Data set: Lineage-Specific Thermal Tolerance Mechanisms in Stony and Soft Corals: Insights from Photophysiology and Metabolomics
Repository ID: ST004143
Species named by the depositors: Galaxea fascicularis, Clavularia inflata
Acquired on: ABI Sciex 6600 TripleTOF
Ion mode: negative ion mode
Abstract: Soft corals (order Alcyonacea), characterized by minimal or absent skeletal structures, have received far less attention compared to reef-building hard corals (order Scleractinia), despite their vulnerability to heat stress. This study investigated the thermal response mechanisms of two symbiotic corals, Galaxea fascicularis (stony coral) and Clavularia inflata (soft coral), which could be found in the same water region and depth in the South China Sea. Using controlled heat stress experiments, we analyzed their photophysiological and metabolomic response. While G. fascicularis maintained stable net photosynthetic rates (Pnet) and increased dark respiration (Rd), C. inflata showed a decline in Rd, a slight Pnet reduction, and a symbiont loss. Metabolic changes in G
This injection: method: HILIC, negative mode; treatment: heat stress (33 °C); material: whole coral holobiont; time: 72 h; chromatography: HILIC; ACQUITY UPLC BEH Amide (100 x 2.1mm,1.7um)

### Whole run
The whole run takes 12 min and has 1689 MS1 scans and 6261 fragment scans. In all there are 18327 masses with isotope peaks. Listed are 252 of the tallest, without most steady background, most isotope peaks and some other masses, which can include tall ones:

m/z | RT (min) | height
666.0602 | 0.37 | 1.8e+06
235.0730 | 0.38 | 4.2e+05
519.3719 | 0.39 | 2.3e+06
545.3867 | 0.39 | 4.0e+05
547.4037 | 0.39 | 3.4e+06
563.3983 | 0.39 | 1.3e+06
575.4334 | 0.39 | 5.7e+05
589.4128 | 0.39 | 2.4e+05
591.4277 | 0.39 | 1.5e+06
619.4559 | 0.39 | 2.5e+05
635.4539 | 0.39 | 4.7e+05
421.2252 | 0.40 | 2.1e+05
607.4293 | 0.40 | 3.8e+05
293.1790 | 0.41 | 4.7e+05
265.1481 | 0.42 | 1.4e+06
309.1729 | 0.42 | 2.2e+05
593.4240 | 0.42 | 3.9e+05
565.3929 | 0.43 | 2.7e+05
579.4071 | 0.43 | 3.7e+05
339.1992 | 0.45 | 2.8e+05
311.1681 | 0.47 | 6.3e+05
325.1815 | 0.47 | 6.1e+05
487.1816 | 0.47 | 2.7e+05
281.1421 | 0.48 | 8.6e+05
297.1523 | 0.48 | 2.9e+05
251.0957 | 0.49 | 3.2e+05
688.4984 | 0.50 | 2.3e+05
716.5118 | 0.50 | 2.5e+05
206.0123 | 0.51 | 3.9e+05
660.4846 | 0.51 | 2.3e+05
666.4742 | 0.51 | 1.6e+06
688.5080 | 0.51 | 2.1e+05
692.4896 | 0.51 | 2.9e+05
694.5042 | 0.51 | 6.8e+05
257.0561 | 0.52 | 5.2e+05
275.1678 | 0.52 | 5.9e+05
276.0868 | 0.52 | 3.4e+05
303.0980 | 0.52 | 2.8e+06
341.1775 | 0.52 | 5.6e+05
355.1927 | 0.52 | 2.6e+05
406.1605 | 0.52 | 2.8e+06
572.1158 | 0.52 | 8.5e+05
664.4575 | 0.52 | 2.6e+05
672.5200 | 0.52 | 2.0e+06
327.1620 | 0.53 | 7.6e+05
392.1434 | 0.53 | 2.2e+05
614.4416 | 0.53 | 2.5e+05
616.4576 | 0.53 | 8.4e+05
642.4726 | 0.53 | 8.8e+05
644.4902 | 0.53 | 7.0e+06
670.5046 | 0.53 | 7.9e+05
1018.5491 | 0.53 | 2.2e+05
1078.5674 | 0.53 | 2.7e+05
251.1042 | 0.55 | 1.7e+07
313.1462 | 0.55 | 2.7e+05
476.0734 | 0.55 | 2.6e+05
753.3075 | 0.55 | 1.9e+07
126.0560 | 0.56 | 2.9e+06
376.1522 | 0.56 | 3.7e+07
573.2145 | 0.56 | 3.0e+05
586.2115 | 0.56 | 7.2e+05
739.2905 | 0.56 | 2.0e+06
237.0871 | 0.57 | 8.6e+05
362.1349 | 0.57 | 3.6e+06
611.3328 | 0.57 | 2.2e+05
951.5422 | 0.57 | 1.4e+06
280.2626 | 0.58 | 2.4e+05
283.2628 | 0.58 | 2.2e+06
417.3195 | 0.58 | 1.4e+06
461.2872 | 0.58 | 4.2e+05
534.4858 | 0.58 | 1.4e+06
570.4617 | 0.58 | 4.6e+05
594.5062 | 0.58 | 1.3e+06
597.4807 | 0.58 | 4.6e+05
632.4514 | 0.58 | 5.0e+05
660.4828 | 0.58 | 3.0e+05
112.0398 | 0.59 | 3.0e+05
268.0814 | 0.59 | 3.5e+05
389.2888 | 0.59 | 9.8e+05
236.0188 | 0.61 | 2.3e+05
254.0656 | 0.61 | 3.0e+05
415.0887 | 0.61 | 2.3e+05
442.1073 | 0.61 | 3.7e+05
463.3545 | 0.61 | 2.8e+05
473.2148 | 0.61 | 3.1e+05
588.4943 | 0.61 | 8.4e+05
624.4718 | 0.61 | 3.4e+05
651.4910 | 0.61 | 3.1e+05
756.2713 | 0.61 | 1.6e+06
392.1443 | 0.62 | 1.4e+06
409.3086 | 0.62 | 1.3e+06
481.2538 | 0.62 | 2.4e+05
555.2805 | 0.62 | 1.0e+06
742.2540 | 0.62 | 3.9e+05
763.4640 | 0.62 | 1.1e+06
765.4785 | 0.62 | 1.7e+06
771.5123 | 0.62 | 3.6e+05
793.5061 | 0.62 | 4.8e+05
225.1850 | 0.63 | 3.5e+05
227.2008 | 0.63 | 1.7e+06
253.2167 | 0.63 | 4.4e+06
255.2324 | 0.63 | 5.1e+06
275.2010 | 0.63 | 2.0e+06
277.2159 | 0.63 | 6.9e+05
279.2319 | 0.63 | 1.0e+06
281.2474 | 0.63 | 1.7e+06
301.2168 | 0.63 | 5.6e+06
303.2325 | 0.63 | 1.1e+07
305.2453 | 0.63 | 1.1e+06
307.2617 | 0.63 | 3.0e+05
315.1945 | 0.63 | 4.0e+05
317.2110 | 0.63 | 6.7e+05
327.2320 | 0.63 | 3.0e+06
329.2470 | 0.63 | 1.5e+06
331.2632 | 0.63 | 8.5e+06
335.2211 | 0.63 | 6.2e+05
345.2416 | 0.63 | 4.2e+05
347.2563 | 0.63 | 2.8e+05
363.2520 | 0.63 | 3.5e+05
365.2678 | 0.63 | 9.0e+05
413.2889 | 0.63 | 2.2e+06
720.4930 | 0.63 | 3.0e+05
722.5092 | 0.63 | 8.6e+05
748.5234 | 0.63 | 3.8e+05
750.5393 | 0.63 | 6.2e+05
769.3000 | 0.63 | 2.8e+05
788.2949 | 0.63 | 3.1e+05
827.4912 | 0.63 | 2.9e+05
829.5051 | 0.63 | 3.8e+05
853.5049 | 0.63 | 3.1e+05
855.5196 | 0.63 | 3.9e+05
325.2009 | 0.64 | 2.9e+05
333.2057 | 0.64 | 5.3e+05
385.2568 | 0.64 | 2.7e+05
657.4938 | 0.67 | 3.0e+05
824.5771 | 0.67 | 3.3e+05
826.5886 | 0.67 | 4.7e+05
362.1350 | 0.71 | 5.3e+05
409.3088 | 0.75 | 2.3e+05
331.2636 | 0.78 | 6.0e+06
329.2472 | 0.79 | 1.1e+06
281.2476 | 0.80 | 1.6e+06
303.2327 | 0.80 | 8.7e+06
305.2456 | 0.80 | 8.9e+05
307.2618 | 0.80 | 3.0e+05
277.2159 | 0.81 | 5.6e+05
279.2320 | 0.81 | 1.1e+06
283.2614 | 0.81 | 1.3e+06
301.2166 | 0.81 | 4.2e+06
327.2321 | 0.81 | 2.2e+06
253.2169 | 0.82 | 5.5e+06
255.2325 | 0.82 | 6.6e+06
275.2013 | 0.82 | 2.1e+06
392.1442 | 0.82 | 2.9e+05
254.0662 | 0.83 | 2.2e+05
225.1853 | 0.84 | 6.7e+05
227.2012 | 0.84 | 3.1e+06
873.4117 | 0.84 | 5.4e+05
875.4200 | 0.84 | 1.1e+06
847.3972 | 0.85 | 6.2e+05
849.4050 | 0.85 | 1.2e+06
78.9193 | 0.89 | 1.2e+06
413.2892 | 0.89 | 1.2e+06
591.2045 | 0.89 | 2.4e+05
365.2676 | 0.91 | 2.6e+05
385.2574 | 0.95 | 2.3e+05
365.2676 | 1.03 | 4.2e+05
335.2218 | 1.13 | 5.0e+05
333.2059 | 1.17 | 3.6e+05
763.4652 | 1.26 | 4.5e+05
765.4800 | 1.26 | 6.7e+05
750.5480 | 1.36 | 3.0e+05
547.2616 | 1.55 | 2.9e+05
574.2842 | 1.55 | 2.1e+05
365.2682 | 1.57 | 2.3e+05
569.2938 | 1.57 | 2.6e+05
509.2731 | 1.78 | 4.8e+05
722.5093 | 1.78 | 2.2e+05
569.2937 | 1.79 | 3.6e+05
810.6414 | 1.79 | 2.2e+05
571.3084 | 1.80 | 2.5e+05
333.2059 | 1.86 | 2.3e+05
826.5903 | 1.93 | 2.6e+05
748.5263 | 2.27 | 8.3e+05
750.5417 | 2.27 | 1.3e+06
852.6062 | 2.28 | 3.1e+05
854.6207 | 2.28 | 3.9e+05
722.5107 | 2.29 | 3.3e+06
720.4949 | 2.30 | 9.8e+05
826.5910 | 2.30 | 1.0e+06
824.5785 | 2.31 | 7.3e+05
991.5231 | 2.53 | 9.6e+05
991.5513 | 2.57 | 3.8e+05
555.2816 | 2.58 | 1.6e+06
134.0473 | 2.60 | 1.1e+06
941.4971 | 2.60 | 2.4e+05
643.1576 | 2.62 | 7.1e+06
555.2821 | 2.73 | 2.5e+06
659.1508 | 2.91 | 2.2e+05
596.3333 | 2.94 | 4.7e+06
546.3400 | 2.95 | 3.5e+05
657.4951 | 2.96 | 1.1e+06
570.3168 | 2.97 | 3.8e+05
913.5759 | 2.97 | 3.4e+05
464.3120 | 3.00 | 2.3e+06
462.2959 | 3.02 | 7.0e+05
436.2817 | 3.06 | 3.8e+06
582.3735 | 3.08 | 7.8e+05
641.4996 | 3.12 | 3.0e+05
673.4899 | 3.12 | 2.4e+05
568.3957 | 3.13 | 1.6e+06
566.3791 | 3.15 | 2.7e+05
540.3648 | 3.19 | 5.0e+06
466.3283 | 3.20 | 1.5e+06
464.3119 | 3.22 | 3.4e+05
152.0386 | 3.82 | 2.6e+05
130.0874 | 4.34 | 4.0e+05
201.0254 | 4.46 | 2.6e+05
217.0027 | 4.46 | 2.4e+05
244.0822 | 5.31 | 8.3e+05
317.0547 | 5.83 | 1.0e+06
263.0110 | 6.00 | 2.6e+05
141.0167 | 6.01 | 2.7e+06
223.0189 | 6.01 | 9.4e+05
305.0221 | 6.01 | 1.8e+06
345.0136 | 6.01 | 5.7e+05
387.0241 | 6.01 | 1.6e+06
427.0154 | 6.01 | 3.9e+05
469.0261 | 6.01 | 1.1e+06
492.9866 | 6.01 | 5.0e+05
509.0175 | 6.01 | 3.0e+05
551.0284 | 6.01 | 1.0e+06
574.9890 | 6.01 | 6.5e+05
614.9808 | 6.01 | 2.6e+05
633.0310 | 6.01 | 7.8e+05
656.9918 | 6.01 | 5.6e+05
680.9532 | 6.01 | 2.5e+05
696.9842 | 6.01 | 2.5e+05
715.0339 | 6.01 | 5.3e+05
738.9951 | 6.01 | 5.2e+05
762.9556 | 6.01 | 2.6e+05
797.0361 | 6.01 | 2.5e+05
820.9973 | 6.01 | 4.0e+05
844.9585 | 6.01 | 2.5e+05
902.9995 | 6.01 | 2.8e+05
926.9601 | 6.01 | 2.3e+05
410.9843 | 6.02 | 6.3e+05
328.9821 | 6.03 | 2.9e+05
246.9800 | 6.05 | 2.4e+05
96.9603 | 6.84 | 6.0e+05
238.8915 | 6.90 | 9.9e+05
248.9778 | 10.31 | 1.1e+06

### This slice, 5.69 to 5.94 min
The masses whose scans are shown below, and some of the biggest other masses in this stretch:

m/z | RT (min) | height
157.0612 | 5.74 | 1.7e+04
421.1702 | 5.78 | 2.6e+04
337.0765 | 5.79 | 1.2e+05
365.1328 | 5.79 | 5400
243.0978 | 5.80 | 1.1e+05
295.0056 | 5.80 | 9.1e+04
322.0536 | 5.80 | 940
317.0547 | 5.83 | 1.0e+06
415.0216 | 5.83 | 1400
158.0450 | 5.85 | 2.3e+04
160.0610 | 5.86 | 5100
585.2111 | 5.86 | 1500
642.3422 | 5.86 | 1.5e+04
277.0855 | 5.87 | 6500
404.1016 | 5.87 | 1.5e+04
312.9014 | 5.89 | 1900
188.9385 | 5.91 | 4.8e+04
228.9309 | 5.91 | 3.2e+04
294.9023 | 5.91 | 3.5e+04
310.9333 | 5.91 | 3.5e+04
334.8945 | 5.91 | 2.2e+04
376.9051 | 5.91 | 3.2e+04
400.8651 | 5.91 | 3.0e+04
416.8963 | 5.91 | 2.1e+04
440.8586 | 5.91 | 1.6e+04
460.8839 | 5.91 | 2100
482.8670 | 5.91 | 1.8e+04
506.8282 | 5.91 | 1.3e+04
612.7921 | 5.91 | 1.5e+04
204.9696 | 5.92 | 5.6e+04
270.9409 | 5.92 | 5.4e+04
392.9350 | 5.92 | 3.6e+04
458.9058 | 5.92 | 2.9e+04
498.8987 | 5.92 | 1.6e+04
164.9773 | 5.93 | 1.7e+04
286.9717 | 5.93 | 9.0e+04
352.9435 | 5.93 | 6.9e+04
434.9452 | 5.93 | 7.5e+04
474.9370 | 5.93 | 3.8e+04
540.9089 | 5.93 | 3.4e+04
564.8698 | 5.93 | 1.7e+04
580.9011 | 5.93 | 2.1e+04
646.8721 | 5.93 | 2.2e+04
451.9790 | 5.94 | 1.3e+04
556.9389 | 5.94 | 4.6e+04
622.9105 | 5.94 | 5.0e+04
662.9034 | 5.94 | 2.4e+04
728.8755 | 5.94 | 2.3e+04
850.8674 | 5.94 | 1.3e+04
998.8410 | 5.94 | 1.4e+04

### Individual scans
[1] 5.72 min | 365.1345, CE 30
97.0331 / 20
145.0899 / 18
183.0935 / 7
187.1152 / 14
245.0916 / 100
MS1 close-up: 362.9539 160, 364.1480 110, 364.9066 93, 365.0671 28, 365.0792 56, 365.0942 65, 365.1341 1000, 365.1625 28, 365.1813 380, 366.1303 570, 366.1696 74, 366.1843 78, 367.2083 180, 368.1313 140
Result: [M-H]- of C17H22N2O7; a weak lead is Tryptophan 2-C-mannoside, NC(Cc1c(C2OC(CO)C(O)C(O)C2O)[nH]c2ccccc12)C(=O)O or something close to it. Confidence 0.54.
Chance of each structure for C17H22N2O7 [M-H]-: Tryptophan 2-C-mannoside, NC(Cc1c(C2OC(CO)C(O)C(O)C2O)[nH]c2ccccc12)C(=O)O 47%; something else 53%
Annotated peaks: 245.0916 C13H13N2O3-; 183.0935 C12H11N2-; 145.0899 C10H11N-•

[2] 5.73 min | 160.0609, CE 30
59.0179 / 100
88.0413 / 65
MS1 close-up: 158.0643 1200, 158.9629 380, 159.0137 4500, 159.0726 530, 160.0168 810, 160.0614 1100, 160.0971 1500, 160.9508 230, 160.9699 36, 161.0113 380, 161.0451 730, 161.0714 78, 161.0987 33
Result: Best ion formula, uncertain: C6H10NO4-. A better scan would help confirm this. Some main peaks are unassigned, so the spectrum may be mixed. The spectrum may be mixed.

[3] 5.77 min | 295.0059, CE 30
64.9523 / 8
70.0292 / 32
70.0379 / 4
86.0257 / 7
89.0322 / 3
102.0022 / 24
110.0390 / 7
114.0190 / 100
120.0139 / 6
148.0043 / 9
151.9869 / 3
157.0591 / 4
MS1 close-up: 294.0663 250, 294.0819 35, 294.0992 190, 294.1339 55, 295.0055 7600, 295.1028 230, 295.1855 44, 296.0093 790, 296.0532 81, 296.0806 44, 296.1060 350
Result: Likely formula C8H12N2O6S2 ([M-H]-, ion C8H11N2O6S2-). Confidence 0.98.
Chance of each structure for C8H12N2O6S2 [M-H]-: O=CNC(CSSCC(NC=O)C(=O)O)C(=O)O 48%; O=CNC(CSSCC(C=O)NC(=O)O)C(=O)O 12%; NC(CSSCC(C(=O)O)N(C=O)C=O)C(=O)O 6%; something else 34%
Annotated peaks: 114.0190 C4H4NO3-; 102.0022 C3H4NOS-; 70.0292 C3H4NO-; 64.9523 HS2-

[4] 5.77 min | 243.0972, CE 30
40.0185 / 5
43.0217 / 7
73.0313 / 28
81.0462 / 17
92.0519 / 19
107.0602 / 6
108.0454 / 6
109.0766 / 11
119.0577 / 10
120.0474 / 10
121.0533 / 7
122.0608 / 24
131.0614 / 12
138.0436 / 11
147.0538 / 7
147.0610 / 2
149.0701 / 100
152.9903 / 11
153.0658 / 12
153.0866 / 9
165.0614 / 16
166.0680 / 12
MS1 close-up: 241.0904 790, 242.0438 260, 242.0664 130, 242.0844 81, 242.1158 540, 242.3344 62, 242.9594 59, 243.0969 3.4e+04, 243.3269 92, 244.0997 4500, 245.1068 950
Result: Best ion formula, uncertain: C10H15N2O5-. Confidence 0.53.
Annotated peaks: 153.0658 C7H9N2O2- (C3H6O3 lost); 138.0436 C6H6N2O2-•; 131.0614 C8H7N2-; 122.0608 C7H8NO-; 109.0766 C6H9N2-; 108.0454 C6H6NO-; 81.0462 C4H5N2-; 40.0185 C2H2N-

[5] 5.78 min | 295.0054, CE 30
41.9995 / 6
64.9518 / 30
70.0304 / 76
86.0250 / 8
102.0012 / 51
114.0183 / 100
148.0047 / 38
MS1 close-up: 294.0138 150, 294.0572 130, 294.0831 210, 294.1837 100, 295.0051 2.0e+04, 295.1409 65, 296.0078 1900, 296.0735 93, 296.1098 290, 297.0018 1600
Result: Likely formula C8H12N2O6S2 ([M-H]-, ion C8H11N2O6S2-). Confidence 0.99.
Chance of each structure for C8H12N2O6S2 [M-H]-: O=CNC(CSSCC(NC=O)C(=O)O)C(=O)O 48%; O=CNC(CSSCC(C=O)NC(=O)O)C(=O)O 12%; NC(CSSCC(C(=O)O)N(C=O)C=O)C(=O)O 6%; something else 34%
Annotated peaks: 102.0012 C3H4NOS-; 86.0250 C3H4NO2-; 70.0304 C3H4NO-; 64.9518 HS2-

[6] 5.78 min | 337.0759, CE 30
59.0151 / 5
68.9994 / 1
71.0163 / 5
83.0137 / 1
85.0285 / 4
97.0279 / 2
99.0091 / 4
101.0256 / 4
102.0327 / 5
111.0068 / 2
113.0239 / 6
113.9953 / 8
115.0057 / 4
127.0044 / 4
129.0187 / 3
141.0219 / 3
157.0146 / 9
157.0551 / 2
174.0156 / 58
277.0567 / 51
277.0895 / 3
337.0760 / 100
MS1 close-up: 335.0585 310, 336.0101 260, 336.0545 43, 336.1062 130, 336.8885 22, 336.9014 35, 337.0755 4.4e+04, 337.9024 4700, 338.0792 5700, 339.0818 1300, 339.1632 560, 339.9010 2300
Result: Neutral losses: C2H4O2 to 277.0567, C6H12O6 to 157.0146. Small ions: 113.0239 C5H5O3-, 99.0091 C4H3O3-, 85.0285 C4H5O2-. No formula scored well. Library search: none.

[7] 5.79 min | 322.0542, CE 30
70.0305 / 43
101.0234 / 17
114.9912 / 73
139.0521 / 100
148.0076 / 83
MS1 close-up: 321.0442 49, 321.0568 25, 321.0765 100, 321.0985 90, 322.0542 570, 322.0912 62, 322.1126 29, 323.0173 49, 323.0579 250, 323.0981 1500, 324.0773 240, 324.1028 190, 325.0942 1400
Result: Small ions: 101.0234 C4H5O3-, 70.0305 C3H4NO-. No formula scored well. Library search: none.

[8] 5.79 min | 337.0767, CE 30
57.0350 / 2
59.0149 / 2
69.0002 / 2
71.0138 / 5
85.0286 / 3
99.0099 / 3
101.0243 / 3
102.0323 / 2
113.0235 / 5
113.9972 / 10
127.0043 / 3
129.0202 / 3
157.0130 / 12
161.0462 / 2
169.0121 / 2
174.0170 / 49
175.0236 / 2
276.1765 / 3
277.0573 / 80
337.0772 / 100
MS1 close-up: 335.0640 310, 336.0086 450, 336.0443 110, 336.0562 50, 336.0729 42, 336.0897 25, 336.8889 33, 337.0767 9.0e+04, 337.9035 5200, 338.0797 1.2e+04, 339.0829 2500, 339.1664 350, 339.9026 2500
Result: [M-H]- of C12H18O11. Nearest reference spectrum ascorbyl glucoside, O=C1OC(C(O)CO)C(O)=C1OC1OC(CO)C(O)C(O)C1O; the fit is partial, so an isomer is as likely.
Annotated peaks: 337.0772 C12H17O11- (precursor); 277.0573 C10H13O9- (C2H4O2 lost); 174.0170 C6H6O6-•; 113.0235 C5H5O3-; 71.0138 C3H3O2-

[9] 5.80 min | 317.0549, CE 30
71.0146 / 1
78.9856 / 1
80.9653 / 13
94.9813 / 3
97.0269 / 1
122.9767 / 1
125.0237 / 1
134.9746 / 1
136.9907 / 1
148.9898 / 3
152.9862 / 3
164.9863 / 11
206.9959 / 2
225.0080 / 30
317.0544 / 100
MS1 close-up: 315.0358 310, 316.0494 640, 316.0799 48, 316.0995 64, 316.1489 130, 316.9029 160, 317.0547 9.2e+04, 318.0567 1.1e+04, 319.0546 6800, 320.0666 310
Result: The ion is C9H17O10S-. Confidence 0.99.
Annotated peaks: 317.0544 C9H17O10S- (precursor); 225.0080 C6H9O7S- (C3H8O3 lost); 206.9959 C6H7O6S-; 164.9863 C4H5O5S-; 152.9862 C3H5O5S-; 94.9813 CH3O3S-; 80.9653 HO3S-; 71.0146 C3H3O2-

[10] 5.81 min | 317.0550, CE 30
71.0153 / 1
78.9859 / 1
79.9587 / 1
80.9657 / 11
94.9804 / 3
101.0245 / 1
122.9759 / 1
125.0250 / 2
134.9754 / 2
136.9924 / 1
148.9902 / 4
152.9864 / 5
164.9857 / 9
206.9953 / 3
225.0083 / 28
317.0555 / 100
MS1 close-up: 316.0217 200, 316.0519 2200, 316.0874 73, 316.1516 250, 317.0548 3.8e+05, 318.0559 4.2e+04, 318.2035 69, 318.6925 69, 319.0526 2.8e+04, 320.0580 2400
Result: The ion is C9H17O10S-. Confidence 0.99.
Annotated peaks: 317.0555 C9H17O10S- (precursor); 225.0083 C6H9O7S- (C3H8O3 lost); 206.9953 C6H7O6S-; 164.9857 C4H5O5S-; 152.9864 C3H5O5S-; 148.9902 C4H5O4S-; 134.9754 C3H3O4S-; 125.0250 C6H5O3-; 94.9804 CH3O3S-; 80.9657 HO3S-

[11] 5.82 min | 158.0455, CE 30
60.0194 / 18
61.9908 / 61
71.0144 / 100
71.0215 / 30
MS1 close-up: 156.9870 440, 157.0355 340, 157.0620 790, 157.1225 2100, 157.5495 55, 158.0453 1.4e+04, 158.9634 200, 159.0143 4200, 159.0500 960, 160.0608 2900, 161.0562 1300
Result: The ion is C6H8NO4-. Some main peaks are unassigned, so the spectrum may be mixed.

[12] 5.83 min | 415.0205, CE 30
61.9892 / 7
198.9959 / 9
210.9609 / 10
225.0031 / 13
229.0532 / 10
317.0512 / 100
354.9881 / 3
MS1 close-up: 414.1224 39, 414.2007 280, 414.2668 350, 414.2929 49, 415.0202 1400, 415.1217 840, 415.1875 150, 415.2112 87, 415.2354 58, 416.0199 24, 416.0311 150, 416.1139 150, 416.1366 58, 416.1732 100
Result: Formula candidates: C11H16N2O11PS- 0.73. If right, neutral C11H17N2O11PS, [M-H]-. If C11H16N2O11PS-: assigned product ions: 229.0532 C10H13O4S-, 225.0031 C9H5O7-. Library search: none.

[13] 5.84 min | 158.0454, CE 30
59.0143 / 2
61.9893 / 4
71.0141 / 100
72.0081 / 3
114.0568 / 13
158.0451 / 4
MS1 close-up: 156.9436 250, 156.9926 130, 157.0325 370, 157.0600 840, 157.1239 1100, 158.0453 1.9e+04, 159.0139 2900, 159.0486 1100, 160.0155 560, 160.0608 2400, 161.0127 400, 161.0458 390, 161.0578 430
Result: The ion is C6H8NO4-. Confidence 1.00.
Annotated peaks: 158.0451 C6H8NO4- (precursor); 114.0568 C5H8NO2- (CO2 lost); 71.0141 C3H3O2- (C3H5NO2 lost)

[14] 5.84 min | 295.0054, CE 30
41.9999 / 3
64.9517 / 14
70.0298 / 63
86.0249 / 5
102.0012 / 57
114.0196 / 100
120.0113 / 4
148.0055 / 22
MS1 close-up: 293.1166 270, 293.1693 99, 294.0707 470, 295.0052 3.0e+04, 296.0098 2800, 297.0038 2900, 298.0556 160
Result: Likely formula C8H12N2O6S2 ([M-H]-, ion C8H11N2O6S2-). Confidence 0.99.
Chance of each structure for C8H12N2O6S2 [M-H]-: O=CNC(CSSCC(NC=O)C(=O)O)C(=O)O 48%; O=CNC(CSSCC(C=O)NC(=O)O)C(=O)O 12%; NC(CSSCC(C(=O)O)N(C=O)C=O)C(=O)O 6%; something else 34%
Annotated peaks: 120.0113 C3H6NO2S-; 114.0196 C4H4NO3-; 102.0012 C3H4NOS-; 86.0249 C3H4NO2-; 70.0298 C3H4NO-; 64.9517 HS2-

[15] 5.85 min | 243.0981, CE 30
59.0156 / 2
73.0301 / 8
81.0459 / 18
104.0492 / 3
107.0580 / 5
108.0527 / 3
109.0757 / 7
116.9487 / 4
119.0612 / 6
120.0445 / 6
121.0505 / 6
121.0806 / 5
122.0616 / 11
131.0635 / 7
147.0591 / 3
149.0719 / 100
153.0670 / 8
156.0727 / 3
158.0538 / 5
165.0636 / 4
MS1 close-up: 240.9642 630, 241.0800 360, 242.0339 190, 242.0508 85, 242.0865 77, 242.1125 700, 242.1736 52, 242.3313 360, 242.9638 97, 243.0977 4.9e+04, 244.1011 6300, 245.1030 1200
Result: Best ion formula, uncertain: C10H15N2O5-. Confidence 0.53.
Annotated peaks: 153.0670 C7H9N2O2- (C3H6O3 lost); 149.0719 C8H9N2O- (C2H6O4 lost); 122.0616 C7H8NO-; 121.0505 C4H9O4-; 120.0445 C7H6NO-; 119.0612 C7H7N2-; 81.0459 C4H5N2-; 73.0301 C3H5O2-

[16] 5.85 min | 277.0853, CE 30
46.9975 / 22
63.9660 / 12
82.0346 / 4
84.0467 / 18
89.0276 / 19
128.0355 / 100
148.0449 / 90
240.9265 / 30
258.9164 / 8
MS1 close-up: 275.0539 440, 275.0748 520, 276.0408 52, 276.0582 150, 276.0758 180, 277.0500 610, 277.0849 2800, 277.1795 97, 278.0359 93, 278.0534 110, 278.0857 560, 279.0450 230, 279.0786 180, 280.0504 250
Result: Best ion formula, uncertain: C10H17N2O5S-. A better scan would help confirm this.

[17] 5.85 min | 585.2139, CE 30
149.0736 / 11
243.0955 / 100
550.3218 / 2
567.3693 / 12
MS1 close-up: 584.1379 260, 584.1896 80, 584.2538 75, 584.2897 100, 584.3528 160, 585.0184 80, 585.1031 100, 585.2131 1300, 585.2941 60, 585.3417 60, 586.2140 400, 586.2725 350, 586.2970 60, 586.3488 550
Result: Best ion formula, uncertain: C22H37N2O16-. Confidence 0.51.

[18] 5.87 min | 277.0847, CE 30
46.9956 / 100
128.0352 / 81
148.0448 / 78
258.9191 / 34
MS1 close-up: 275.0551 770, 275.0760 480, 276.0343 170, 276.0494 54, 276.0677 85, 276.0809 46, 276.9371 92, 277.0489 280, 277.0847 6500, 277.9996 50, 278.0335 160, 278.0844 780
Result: The ion is C10H17N2O5S-. Confidence 0.99. Likely class: Carboxylic acids and derivatives.
Annotated peaks: 128.0352 C5H6NO3-; 46.9956 CH3S-

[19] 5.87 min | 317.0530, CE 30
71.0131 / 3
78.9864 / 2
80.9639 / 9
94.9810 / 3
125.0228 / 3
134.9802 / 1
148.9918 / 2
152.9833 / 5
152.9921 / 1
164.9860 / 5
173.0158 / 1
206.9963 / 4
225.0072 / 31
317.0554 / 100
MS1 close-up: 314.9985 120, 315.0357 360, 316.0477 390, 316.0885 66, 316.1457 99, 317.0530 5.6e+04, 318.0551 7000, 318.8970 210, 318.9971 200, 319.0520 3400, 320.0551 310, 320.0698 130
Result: Likely formula C9H18O10S ([M-H]-, ion C9H17O10S-). Confidence 0.99.
Chance of each structure for C9H18O10S [M-H]-: O=S(=O)(O)CC1OC(OCC(O)CO)C(O)C(O)C1O 44%; O=S(=O)(O)CC1OC(OC(CO)CO)C(O)C(O)C1O 19%; something else 37%
Annotated peaks: 317.0554 C9H17O10S- (precursor); 225.0072 C6H9O7S- (C3H8O3 lost); 206.9963 C6H7O6S-; 164.9860 C4H5O5S-; 148.9918 C4H5O4S-; 94.9810 CH3O3S-; 78.9864 CH3O2S-; 71.0131 C3H3O2-

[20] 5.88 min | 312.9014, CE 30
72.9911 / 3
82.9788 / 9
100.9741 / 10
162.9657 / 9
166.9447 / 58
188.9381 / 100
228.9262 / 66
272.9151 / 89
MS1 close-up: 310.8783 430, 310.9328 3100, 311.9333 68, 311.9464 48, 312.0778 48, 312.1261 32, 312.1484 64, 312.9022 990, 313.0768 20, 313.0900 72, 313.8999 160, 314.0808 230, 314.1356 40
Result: Reads as inorganic or metal-containing ion. Confidence 0.80.

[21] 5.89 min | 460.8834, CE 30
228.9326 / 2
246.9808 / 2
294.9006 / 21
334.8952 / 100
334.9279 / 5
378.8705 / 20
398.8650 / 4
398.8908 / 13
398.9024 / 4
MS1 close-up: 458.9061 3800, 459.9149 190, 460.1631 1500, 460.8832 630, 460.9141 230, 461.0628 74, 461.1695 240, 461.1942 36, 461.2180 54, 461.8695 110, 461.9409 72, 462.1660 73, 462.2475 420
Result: Reads as inorganic or metal-containing ion. Confidence 0.80.

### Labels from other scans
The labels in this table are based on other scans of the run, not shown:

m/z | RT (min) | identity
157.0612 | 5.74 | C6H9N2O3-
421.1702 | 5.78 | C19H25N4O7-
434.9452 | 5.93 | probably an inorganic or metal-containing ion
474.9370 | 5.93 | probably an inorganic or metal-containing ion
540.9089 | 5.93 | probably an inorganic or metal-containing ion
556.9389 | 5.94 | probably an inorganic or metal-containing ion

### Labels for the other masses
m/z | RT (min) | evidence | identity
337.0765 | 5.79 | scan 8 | tentatively ascorbyl glucoside or an isomer, C12H18O11 [M-H]-
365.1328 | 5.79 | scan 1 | tentatively Tryptophan 2-C-mannoside or an isomer, C17H22N2O7 [M-H]-
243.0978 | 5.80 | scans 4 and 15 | tentatively C10H15N2O5-
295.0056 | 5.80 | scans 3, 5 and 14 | probably C8H12N2O6S2 [M-H]-
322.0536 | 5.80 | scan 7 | no label
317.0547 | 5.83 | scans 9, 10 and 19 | probably C9H18O10S [M-H]-
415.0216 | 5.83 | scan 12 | no label
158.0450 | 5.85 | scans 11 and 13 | probably C6H8NO4- (the spectrum may be mixed)
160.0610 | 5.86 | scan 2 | tentatively C6H10NO4- (the spectrum may be mixed)
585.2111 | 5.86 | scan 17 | tentatively C22H37N2O16-
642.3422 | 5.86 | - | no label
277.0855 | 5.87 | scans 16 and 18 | tentatively C10H17N2O5S-
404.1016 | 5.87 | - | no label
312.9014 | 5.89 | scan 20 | probably an inorganic or metal-containing ion
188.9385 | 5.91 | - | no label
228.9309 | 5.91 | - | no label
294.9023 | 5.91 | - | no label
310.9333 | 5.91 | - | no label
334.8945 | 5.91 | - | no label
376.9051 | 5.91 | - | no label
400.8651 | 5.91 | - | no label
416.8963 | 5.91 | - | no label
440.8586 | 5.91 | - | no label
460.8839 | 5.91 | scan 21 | probably an inorganic or metal-containing ion
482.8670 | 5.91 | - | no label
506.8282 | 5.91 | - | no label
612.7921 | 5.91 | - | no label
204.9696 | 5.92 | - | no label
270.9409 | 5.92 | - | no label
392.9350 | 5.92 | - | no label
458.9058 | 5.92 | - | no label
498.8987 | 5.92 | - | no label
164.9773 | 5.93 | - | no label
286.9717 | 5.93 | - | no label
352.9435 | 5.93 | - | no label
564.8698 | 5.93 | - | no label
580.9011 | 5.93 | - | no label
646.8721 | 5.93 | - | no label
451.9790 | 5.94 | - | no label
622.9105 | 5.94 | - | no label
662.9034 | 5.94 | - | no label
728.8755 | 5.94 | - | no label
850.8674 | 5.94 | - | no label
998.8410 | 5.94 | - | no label